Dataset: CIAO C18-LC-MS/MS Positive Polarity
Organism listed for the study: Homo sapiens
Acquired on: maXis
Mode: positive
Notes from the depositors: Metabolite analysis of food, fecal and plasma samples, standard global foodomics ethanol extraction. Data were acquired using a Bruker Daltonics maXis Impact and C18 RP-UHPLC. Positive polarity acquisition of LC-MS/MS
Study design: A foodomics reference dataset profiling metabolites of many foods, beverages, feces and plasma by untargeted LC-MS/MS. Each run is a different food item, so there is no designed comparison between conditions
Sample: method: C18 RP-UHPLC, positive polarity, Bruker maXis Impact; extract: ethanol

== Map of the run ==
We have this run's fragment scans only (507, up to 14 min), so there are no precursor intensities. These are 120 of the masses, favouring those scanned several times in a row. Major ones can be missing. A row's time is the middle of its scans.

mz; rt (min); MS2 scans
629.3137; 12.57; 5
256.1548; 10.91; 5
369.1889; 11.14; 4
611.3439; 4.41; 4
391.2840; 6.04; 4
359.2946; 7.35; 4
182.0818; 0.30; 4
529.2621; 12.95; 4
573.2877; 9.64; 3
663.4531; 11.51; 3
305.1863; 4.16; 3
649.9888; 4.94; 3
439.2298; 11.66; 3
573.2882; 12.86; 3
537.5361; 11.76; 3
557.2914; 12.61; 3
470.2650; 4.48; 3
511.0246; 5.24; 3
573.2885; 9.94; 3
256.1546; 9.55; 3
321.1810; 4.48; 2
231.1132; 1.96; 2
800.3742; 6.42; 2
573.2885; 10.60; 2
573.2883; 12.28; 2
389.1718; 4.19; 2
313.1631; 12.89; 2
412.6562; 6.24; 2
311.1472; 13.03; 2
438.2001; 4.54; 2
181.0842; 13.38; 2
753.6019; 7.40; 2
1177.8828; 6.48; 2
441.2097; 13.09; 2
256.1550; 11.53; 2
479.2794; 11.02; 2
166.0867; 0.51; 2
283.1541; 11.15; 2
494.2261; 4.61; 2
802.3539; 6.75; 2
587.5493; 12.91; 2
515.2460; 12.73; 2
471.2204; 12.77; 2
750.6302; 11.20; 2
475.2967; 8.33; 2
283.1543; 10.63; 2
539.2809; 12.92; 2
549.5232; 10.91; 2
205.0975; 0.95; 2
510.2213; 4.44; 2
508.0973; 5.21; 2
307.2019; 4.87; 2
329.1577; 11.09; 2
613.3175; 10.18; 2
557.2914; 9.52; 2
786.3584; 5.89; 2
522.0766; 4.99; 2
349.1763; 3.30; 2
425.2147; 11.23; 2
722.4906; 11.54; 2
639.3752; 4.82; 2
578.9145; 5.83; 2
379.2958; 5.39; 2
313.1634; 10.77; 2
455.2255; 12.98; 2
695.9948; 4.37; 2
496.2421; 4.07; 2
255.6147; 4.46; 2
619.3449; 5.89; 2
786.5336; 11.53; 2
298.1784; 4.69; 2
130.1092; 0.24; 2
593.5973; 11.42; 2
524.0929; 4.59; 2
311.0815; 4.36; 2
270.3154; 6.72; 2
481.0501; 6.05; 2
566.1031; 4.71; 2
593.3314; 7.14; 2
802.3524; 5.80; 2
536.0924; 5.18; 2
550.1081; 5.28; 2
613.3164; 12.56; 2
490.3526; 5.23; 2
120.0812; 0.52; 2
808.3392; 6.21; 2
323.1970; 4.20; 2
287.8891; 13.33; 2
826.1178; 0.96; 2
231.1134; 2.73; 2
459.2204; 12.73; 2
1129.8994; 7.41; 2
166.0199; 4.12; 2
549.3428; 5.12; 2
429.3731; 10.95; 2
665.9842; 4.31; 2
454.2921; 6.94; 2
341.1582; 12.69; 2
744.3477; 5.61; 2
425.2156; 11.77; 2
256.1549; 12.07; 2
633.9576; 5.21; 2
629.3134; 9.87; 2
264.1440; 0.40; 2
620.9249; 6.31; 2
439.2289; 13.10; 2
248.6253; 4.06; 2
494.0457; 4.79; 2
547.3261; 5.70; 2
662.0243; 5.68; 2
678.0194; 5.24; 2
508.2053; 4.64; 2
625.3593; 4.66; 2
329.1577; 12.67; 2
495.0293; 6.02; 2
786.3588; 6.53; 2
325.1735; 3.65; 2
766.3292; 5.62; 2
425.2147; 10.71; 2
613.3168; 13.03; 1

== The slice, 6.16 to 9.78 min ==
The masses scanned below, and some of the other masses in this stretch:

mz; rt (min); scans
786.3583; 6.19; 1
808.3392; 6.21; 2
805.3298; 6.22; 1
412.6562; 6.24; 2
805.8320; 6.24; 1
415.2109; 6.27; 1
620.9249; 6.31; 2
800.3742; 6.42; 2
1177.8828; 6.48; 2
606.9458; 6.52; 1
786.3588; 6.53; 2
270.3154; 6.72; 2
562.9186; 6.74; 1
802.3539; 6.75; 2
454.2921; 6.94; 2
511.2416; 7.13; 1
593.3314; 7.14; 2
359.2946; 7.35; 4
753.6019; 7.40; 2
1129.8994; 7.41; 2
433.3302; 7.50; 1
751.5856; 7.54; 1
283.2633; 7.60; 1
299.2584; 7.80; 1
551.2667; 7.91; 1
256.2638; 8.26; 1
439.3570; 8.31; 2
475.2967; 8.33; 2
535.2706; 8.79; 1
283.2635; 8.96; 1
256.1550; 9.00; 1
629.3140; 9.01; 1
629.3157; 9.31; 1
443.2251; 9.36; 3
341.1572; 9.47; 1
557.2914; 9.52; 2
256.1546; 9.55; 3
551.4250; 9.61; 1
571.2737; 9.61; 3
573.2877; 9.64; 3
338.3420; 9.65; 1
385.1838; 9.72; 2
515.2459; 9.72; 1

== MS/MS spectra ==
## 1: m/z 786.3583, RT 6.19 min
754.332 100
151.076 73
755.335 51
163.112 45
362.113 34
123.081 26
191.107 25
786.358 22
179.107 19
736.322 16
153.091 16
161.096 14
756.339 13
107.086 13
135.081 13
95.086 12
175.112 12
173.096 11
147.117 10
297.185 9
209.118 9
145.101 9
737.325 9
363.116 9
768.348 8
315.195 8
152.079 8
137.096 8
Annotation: Level 3: C43H51N3O11 | [M+H]+ | Rifaximin or isomer | COC1C=COC2(C)Oc3c(C)c(O)c4c(O)c(c5c(nc6cc(C)ccn65)c4c3C2=O)NC(=O)C(C)=CC=CC(C)C(O)C(C)C(O)C(C)C(OC(C)=O)C1C. Compound class: Phenylpropanoids and polyketides > Macrolactams.
Peak formulas, by exact mass:
- 786.358 C43H52N3O11+ precursor
- 754.332 C42H48N3O10+
- 736.322 C42H46N3O9+
- 362.113 C20H16N3O4+
- 315.195 C20H27O3+
- 297.185 C20H25O2+
- 209.118 C12H17O3+
- 191.107 C12H15O2+
- 179.107 C11H15O2+
- 175.112 C12H15O+
- 173.096 C12H13O+
- 163.112 C11H15O+
- 161.096 C11H13O+
- 153.091 C9H13O2+
- 151.076 C9H11O2+
- 147.117 C11H15+
- 145.101 C11H13+
- 137.096 C9H13O+
- 135.081 C9H11O+
- 107.086 C8H11+
- 95.086 C7H11+

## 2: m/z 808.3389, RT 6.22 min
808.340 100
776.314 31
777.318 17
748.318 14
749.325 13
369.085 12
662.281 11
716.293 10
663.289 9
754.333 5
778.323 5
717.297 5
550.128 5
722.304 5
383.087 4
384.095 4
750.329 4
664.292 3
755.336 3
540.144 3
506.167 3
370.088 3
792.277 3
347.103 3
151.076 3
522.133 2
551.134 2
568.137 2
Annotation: Appears at about the same time as scan 1, and the two masses fit one molecule, C43H51N3O11, as [M+H]+ there and [M+Na]+ here. Level 3: C43H51N3O11 | [M+Na]+ | Rifaximin or isomer | COC1C=COC2(C)Oc3c(C)c(O)c4c(O)c(c5c(nc6cc(C)ccn65)c4c3C2=O)NC(=O)C(C)=CC=CC(C)C(O)C(C)C(O)C(C)C(OC(C)=O)C1C. Belongs to Phenylpropanoids and polyketides / Macrolactams.
Peak formulas, by exact mass:
- 808.340 C43H51N3NaO11+ precursor
- 776.314 C42H47N3NaO10+
- 748.318 C41H47N3NaO9+
- 662.281 C37H41N3NaO7+

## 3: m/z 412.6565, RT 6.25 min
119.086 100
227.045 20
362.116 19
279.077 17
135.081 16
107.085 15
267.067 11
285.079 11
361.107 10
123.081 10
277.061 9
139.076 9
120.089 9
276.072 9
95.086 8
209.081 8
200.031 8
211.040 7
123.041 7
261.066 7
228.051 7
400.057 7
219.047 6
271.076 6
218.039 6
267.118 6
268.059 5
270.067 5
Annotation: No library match. No formula scored well. Small ions: 119.086 C9H11+, 107.085 C8H11+, 95.086 C7H11+.

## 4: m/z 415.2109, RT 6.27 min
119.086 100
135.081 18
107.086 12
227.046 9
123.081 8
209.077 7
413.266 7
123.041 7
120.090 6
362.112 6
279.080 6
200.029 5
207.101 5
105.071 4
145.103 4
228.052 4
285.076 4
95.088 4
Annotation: [M+Na]+ of C22H32O6; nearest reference CC(=O)OC1(C)C(OC(=O)C2(C)OC2C)CCC2(C)CC(=O)C(=C(C)C)CC21, or a close isomer. Class: Prenol lipids.
Peak formulas, by exact mass:
- 135.081 C9H11O+
- 119.086 C9H11+
- 107.086 C8H11+
- 105.071 C8H9+

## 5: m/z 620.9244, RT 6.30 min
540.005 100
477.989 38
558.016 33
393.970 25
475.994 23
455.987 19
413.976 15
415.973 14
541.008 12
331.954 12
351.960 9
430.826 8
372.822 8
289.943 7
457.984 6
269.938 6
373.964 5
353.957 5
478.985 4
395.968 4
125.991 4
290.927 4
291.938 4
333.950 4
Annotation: Reads as inorganic or metal-containing ion. (p = 0.80)

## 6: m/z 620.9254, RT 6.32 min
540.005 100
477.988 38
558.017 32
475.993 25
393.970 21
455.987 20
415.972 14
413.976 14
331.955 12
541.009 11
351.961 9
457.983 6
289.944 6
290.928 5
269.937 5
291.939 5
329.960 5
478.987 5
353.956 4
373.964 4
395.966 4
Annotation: Reads as inorganic or metal-containing ion. (p = 0.80)

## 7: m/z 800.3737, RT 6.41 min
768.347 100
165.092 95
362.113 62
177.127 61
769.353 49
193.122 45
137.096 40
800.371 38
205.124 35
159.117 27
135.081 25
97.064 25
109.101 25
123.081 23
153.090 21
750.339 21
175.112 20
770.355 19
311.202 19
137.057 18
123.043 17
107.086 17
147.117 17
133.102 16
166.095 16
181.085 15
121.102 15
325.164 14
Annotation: Likely formula C44H53N3O11 ([M+H]+, ion C44H54N3O11+). (p = 0.95). Likely class: Macrolactams.
Peak formulas, by exact mass:
- 800.371 C44H54N3O11+ precursor
- 768.347 C43H50N3O10+
- 750.339 C43H48N3O9+
- 362.113 C20H16N3O4+
- 325.164 C17H25O6+
- 311.202 C21H27O2+
- 205.124 C13H17O2+
- 193.122 C12H17O2+
- 177.127 C12H17O+
- 175.112 C12H15O+
- 165.092 C10H13O2+
- 159.117 C12H15+
- 147.117 C11H15+
- 137.096 C9H13O+
- 135.081 C9H11O+
- 133.102 C10H13+
- 121.102 C9H13+
- 109.101 C8H13+
- 107.086 C8H11+
- 97.064 C6H9O+

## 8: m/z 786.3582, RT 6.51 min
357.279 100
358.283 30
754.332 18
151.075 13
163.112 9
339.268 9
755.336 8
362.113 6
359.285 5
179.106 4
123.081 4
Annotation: Likely formula C43H51N3O11 ([M+H]+, ion C43H52N3O11+). (p = 0.82).
Peak formulas, by exact mass:
- 754.332 C42H48N3O10+
- 362.113 C20H16N3O4+
- 357.279 C24H37O2+
- 339.268 C24H35O+
- 179.106 C11H15O2+
- 163.112 C11H15O+
- 151.075 C9H11O2+

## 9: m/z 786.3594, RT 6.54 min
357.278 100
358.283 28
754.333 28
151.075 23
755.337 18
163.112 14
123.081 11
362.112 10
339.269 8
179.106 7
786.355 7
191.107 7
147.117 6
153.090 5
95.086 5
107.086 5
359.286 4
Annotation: Likely formula C43H51N3O11 ([M+H]+, ion C43H52N3O11+). (p = 0.81).
Peak formulas, by exact mass:
- 786.355 C43H52N3O11+ precursor
- 754.333 C42H48N3O10+
- 362.112 C20H16N3O4+
- 339.269 C24H35O+
- 191.107 C12H15O2+
- 179.106 C11H15O2+
- 163.112 C11H15O+
- 151.075 C9H11O2+
- 147.117 C11H15+
- 107.086 C8H11+
- 95.086 C7H11+

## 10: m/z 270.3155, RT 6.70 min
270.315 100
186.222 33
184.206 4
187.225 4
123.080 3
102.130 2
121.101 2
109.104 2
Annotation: Composition C18H40N+; not identified further. This scan alone may not settle the call. (p = 0.96).
Peak formulas, by exact mass:
- 270.315 C18H40N+ precursor
- 186.222 C12H28N+
- 184.206 C12H26N+

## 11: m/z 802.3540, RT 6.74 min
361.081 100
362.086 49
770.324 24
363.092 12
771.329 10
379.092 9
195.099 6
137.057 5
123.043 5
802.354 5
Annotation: Likely formula C43H51N3O12 ([M+H]+, ion C43H52N3O12+). (p = 0.72).
Peak formulas, by exact mass:
- 802.354 C43H52N3O12+ precursor
- 379.092 C20H15N2O6+
- 361.081 C20H13N2O5+
Ranked candidates for C43H51N3O12 [M+H]+:
- COC1C=COC2(C)Oc3c(C)c(O)c4c(O)c(c5c(nc6cc(C)ccn65)c4c3C2=O)NC(=O)C(C)=CC=CC(C)C(O)C(C)C(O)C(C)(O)C(OC(C)=O)C1C: 0.11
- COC1C=COC2(C)Oc3c(C)c(O)c4c(O)c(c5c(nc6cc(C)ccn65)c4c3C2=O)NC(=O)C(C)=CC=CC(C)C(O)C(C)(O)C(O)C(C)C(OC(C)=O)C1C: 0.09
- COC1C=COC2(C)Oc3c(C)c(O)c4c(O)c(c(C=Nc5ccncc5)c(O)c4c3C2=O)NC(=O)C(C)=CC=CC(C)C(O)C(C)C(O)C(C)C(OC(C)=O)C1C: 0.07
- COC1C=COC2(C)Oc3c(C)c(O)c4c(O)c(c5c(nc6cc(CO)ccn65)c4c3C2=O)NC(=O)C(C)=CC=CC(C)C(O)C(C)C(O)C(C)C(OC(C)=O)C1C: 0.06
- COC1C=COC2(C)Oc3c(C)c(O)c4c(O)c(c(C=Nc5ccccn5)c(O)c4c3C2=O)NC(=O)C(C)=CC=CC(C)C(O)C(C)C(O)C(C)C(OC(C)=O)C1C: 0.04
- something else: 0.63

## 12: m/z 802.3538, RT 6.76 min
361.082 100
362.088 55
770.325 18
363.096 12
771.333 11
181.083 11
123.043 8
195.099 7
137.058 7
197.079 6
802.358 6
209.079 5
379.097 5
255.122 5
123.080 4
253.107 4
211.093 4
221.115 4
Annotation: Likely formula C43H51N3O12 ([M+H]+, ion C43H52N3O12+). (p = 0.71).
Peak formulas, by exact mass:
- 802.358 C43H52N3O12+ precursor
- 770.325 C42H48N3O11+
- 362.088 C17H16NO8+
- 361.082 C20H13N2O5+
- 253.107 C13H17O5+
- 221.115 C8H17N2O5+
- 211.093 C6H15N2O6+
Ranked candidates for C43H51N3O12 [M+H]+:
- COC1C=COC2(C)Oc3c(C)c(O)c4c(O)c(c5c(nc6cc(C)ccn65)c4c3C2=O)NC(=O)C(C)=CC=CC(C)C(O)C(C)C(O)C(C)(O)C(OC(C)=O)C1C: 0.11
- COC1C=COC2(C)Oc3c(C)c(O)c4c(O)c(c5c(nc6cc(C)ccn65)c4c3C2=O)NC(=O)C(C)=CC=CC(C)C(O)C(C)(O)C(O)C(C)C(OC(C)=O)C1C: 0.09
- COC1C=COC2(C)Oc3c(C)c(O)c4c(O)c(c(C=Nc5ccncc5)c(O)c4c3C2=O)NC(=O)C(C)=CC=CC(C)C(O)C(C)C(O)C(C)C(OC(C)=O)C1C: 0.07
- COC1C=COC2(C)Oc3c(C)c(O)c4c(O)c(c5c(nc6cc(CO)ccn65)c4c3C2=O)NC(=O)C(C)=CC=CC(C)C(O)C(C)C(O)C(C)C(OC(C)=O)C1C: 0.06
- COC1C=COC2(C)Oc3c(C)c(O)c4c(O)c(c(C=Nc5ccccn5)c(O)c4c3C2=O)NC(=O)C(C)=CC=CC(C)C(O)C(C)C(O)C(C)C(OC(C)=O)C1C: 0.04
- something else: 0.63

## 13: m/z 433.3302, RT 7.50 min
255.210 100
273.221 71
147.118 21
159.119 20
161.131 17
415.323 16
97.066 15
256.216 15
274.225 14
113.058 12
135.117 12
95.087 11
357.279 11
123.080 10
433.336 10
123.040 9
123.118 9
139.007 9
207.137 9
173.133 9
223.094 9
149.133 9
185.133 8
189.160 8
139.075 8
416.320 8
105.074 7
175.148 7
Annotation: Likely formula C27H44O4 ([M+H]+, ion C27H45O4+). (p = 0.94).
Peak formulas, by exact mass:
- 433.336 C27H45O4+ precursor
- 415.323 C27H43O3+
- 357.279 C24H37O2+
- 273.221 C19H29O+
- 255.210 C19H27+
- 207.137 C13H19O2+
- 185.133 C14H17+
- 175.148 C13H19+
- 173.133 C13H17+
- 161.131 C12H17+
- 149.133 C11H17+
- 147.118 C11H15+
- 139.075 C8H11O2+
- 135.117 C10H15+
- 123.118 C9H15+
- 97.066 C6H9O+
- 95.087 C7H11+

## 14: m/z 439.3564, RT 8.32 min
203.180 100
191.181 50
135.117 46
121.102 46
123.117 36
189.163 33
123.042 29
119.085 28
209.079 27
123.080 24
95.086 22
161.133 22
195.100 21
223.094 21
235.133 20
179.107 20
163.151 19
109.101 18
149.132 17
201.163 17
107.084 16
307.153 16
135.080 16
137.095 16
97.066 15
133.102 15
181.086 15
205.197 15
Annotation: Composition C30H47O2+; not identified further. (p = 1.00). Likely class: Prenol lipids.
Peak formulas, by exact mass:
- 205.197 C15H25+
- 203.180 C15H23+
- 201.163 C15H21+
- 191.181 C14H23+
- 189.163 C14H21+
- 179.107 C11H15O2+
- 161.133 C12H17+
- 149.132 C11H17+
- 137.095 C9H13O+
- 135.117 C10H15+
- 135.080 C9H11O+
- 133.102 C10H13+
- 123.117 C9H15+
- 121.102 C9H13+
- 119.085 C9H11+
- 109.101 C8H13+
- 97.066 C6H9O+
- 95.086 C7H11+
Ranked candidates for C30H48O3 [M+H-H2O]+:
- Katonic acid, CC1(C(=O)O)CCC2(C)CCC3(C)C(=CCC4C5(C)CCC(O)C(C)(C)C5CCC43C)C2C1: 0.23
- Oleanolic acid, CC1(C)CCC2(C(=O)O)CCC3(C)C(=CCC4C5(C)CCC(O)C(C)(C)C5CCC43C)C2C1: 0.10
- Ursolic acid, CC1CCC2(C(=O)O)CCC3(C)C(=CCC4C5(C)CCC(O)C(C)(C)C5CCC43C)C2C1C: 0.09
- Betulinic Acid, C=C(C)C1CCC2(C(=O)O)CCC3(C)C(CCC4C5(C)CCC(O)C(C)(C)C5CCC43C)C12: 0.05
- something else: 0.53

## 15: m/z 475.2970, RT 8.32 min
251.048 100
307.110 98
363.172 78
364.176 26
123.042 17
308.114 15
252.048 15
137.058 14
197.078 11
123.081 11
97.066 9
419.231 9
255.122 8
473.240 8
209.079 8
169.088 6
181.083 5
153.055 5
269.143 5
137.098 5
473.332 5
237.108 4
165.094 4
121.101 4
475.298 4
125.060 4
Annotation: Likely formula C28H43O4P ([M+H]+, ion C28H44O4P+). (p = 0.88).
Peak formulas, by exact mass:
- 475.298 C28H44O4P+ precursor
- 363.172 C20H28O4P+
- 307.110 C16H20O4P+
- 121.101 C9H13+
- 97.066 C6H9O+
Ranked candidates for C28H43O4P [M+H]+:
- bis(2,4-ditert-butylphenyl) hydrogen phosphate, CC(C)(C)c1ccc(OP(=O)(O)Oc2ccc(C(C)(C)C)cc2C(C)(C)C)c(C(C)(C)C)c1: 0.44
- bis(2,6-ditert-butylphenyl) hydrogen phosphate, CC(C)(C)c1cccc(C(C)(C)C)c1OP(=O)(O)Oc1c(C(C)(C)C)cccc1C(C)(C)C: 0.07
- bis(4-tert-butylphenyl) 2-ethylhexyl phosphate, CCCCC(CC)COP(=O)(Oc1ccc(C(C)(C)C)cc1)Oc1ccc(C(C)(C)C)cc1: 0.04
- CC(C)(C)CC(C)(C)c1ccc(OP(=O)(O)Oc2ccc(C(C)(C)CC(C)(C)C)cc2)cc1: 0.03
- something else: 0.42

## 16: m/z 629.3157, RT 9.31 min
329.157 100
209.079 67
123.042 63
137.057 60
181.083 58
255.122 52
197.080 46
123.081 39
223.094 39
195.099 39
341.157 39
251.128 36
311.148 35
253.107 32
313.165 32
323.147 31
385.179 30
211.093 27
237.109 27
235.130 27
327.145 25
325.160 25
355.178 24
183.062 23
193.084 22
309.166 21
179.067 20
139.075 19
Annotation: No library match. No formula scored well.

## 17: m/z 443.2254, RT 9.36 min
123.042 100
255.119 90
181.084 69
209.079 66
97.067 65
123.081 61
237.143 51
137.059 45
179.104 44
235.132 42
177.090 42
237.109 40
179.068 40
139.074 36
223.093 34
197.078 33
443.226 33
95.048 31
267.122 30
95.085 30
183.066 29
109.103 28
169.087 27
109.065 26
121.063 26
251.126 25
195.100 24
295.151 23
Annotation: Likely formula C20H36O9 ([M+Na]+, ion C20H36NaO9+). (p = 0.71).
Peak formulas, by exact mass:
- 443.226 C20H36NaO9+ precursor
- 295.151 C14H24NaO5+
- 267.122 C12H20NaO5+
- 251.126 C12H20NaO4+
- 223.093 C10H16NaO4+
- 183.066 C9H11O4+
- 179.104 C9H16NaO2+
- 179.068 C8H12NaO3+
- 169.087 C9H13O3+
- 139.074 C6H12NaO2+
- 121.063 C6H10NaO+
- 109.065 C7H9O+
- 95.085 C7H11+
- 95.048 C6H7O+

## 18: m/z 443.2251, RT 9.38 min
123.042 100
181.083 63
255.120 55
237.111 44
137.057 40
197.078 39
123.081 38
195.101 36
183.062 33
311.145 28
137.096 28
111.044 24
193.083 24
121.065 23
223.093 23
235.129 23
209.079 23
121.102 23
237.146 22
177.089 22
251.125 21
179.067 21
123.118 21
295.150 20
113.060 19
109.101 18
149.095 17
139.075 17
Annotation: Tentative composition C20H36NaO9+. This scan alone may not settle the call. (p = 0.72).
Peak formulas, by exact mass:
- 311.145 C14H24NaO6+
- 295.150 C14H24NaO5+
- 251.125 C12H20NaO4+
- 237.146 C12H22NaO3+
- 223.093 C10H16NaO4+
- 193.083 C9H14NaO3+
- 183.062 C7H12NaO4+
- 179.067 C8H12NaO3+
- 177.089 C9H14NaO2+
- 149.095 C8H14NaO+
- 139.075 C8H11O2+
- 137.096 C9H13O+
- 123.118 C9H15+
- 121.102 C9H13+
- 121.065 C8H9O+
- 113.060 C6H9O2+
- 111.044 C6H7O2+
- 109.101 C8H13+

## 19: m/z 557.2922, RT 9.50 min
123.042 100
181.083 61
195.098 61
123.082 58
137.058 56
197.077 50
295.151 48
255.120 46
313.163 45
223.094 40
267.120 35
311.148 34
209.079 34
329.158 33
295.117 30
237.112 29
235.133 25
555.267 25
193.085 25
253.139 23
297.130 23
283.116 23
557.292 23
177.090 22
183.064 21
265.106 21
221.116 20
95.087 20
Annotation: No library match. No formula scored well. Small ions: 95.087 C7H11+.

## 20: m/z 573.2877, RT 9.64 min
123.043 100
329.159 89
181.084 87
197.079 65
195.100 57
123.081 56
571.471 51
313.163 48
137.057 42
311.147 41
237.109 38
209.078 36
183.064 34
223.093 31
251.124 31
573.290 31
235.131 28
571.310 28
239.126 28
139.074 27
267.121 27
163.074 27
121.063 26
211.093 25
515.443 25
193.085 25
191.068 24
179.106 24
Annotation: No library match. Candidate ion formulas, none certain: C26H46NaO12+, score 0.11.

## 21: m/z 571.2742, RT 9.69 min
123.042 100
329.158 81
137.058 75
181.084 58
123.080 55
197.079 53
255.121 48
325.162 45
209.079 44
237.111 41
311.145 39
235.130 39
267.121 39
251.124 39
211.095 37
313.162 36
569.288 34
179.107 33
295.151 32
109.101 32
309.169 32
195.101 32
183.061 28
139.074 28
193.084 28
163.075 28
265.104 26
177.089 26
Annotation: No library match. Candidate ion formulas, none certain: C26H44NaO12+, score 0.09. Small ions: 109.101 C8H13+.

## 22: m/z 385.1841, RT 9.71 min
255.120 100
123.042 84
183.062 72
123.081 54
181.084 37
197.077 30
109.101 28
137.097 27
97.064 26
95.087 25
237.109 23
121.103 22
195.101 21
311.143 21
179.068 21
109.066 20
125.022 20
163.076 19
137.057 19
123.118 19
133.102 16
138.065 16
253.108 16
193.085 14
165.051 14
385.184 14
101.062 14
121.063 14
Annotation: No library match. No formula scored well. Small ions: 133.102 C10H13+, 123.118 C9H15+, 109.066 C7H9O+, 95.087 C7H11+.

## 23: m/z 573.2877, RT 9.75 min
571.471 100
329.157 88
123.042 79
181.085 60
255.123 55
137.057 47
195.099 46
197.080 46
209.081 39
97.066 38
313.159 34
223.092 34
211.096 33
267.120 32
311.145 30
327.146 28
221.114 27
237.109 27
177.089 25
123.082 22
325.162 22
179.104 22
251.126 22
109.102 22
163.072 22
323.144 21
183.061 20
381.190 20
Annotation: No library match. No formula scored well. Small ions: 109.102 C8H13+, 97.066 C6H9O+.

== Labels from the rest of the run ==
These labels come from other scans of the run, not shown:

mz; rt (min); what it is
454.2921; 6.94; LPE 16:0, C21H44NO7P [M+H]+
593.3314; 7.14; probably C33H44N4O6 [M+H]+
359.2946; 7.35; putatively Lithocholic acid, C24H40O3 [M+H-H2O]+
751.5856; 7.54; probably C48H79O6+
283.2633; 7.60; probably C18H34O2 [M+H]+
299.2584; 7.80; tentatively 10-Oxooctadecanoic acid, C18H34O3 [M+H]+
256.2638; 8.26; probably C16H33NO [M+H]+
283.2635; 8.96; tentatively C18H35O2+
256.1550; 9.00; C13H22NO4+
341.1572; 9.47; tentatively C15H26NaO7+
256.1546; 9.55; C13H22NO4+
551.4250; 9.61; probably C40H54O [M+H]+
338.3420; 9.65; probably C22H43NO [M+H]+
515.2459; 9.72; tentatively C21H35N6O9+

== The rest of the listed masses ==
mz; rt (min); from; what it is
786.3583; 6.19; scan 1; tentatively Rifaximin or an isomer, C43H51N3O11 [M+H]+
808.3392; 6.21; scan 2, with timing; probably [M+Na]+ of the molecule that gives 786.3583 (tentatively Rifaximin or an isomer)
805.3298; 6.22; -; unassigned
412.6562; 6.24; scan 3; unassigned
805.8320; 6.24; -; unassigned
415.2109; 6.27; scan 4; tentatively CC(=O)OC1(C)C(OC(=O)C2(C)OC2C)CCC2(C)CC(=O)C(=C(C)C)CC21 or an isomer, C22H32O6 [M+Na]+
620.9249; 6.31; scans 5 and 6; probably an inorganic or metal-containing ion
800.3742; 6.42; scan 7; probably C44H53N3O11 [M+H]+
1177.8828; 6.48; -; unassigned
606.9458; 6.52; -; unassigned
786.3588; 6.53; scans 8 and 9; probably C43H51N3O11 [M+H]+
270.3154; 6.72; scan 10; probably C18H40N+
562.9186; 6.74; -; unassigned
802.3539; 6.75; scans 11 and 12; probably C43H51N3O12 [M+H]+
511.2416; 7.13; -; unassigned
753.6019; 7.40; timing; probably [2M+H]+ of the molecule that gives 359.2946 (putatively Lithocholic acid)
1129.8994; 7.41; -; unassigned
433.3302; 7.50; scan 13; probably C27H44O4 [M+H]+
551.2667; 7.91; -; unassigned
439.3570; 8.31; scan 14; C30H47O2+
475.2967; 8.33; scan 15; probably C28H43O4P [M+H]+
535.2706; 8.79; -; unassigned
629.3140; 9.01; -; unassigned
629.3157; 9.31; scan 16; unassigned
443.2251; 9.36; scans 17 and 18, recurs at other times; probably C20H36O9 [M+Na]+ (perhaps background, or a peak's tail)
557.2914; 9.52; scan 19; unassigned
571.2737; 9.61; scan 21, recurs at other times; unassigned (perhaps background, or a peak's tail)
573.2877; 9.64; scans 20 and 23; unassigned
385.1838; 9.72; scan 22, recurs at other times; unassigned (perhaps background, or a peak's tail)

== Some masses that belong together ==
- At 6.19 min, 2 masses probably come from one molecule, tentatively Rifaximin or an isomer (C43H51N3O11): 786.3583 [M+H]+ and 808.3392 [M+Na]+.
- At 7.35 min, 2 masses probably come from one molecule, putatively Lithocholic acid (C24H40O3): 359.2946 [M+H-H2O]+ and 753.6019 [2M+H]+.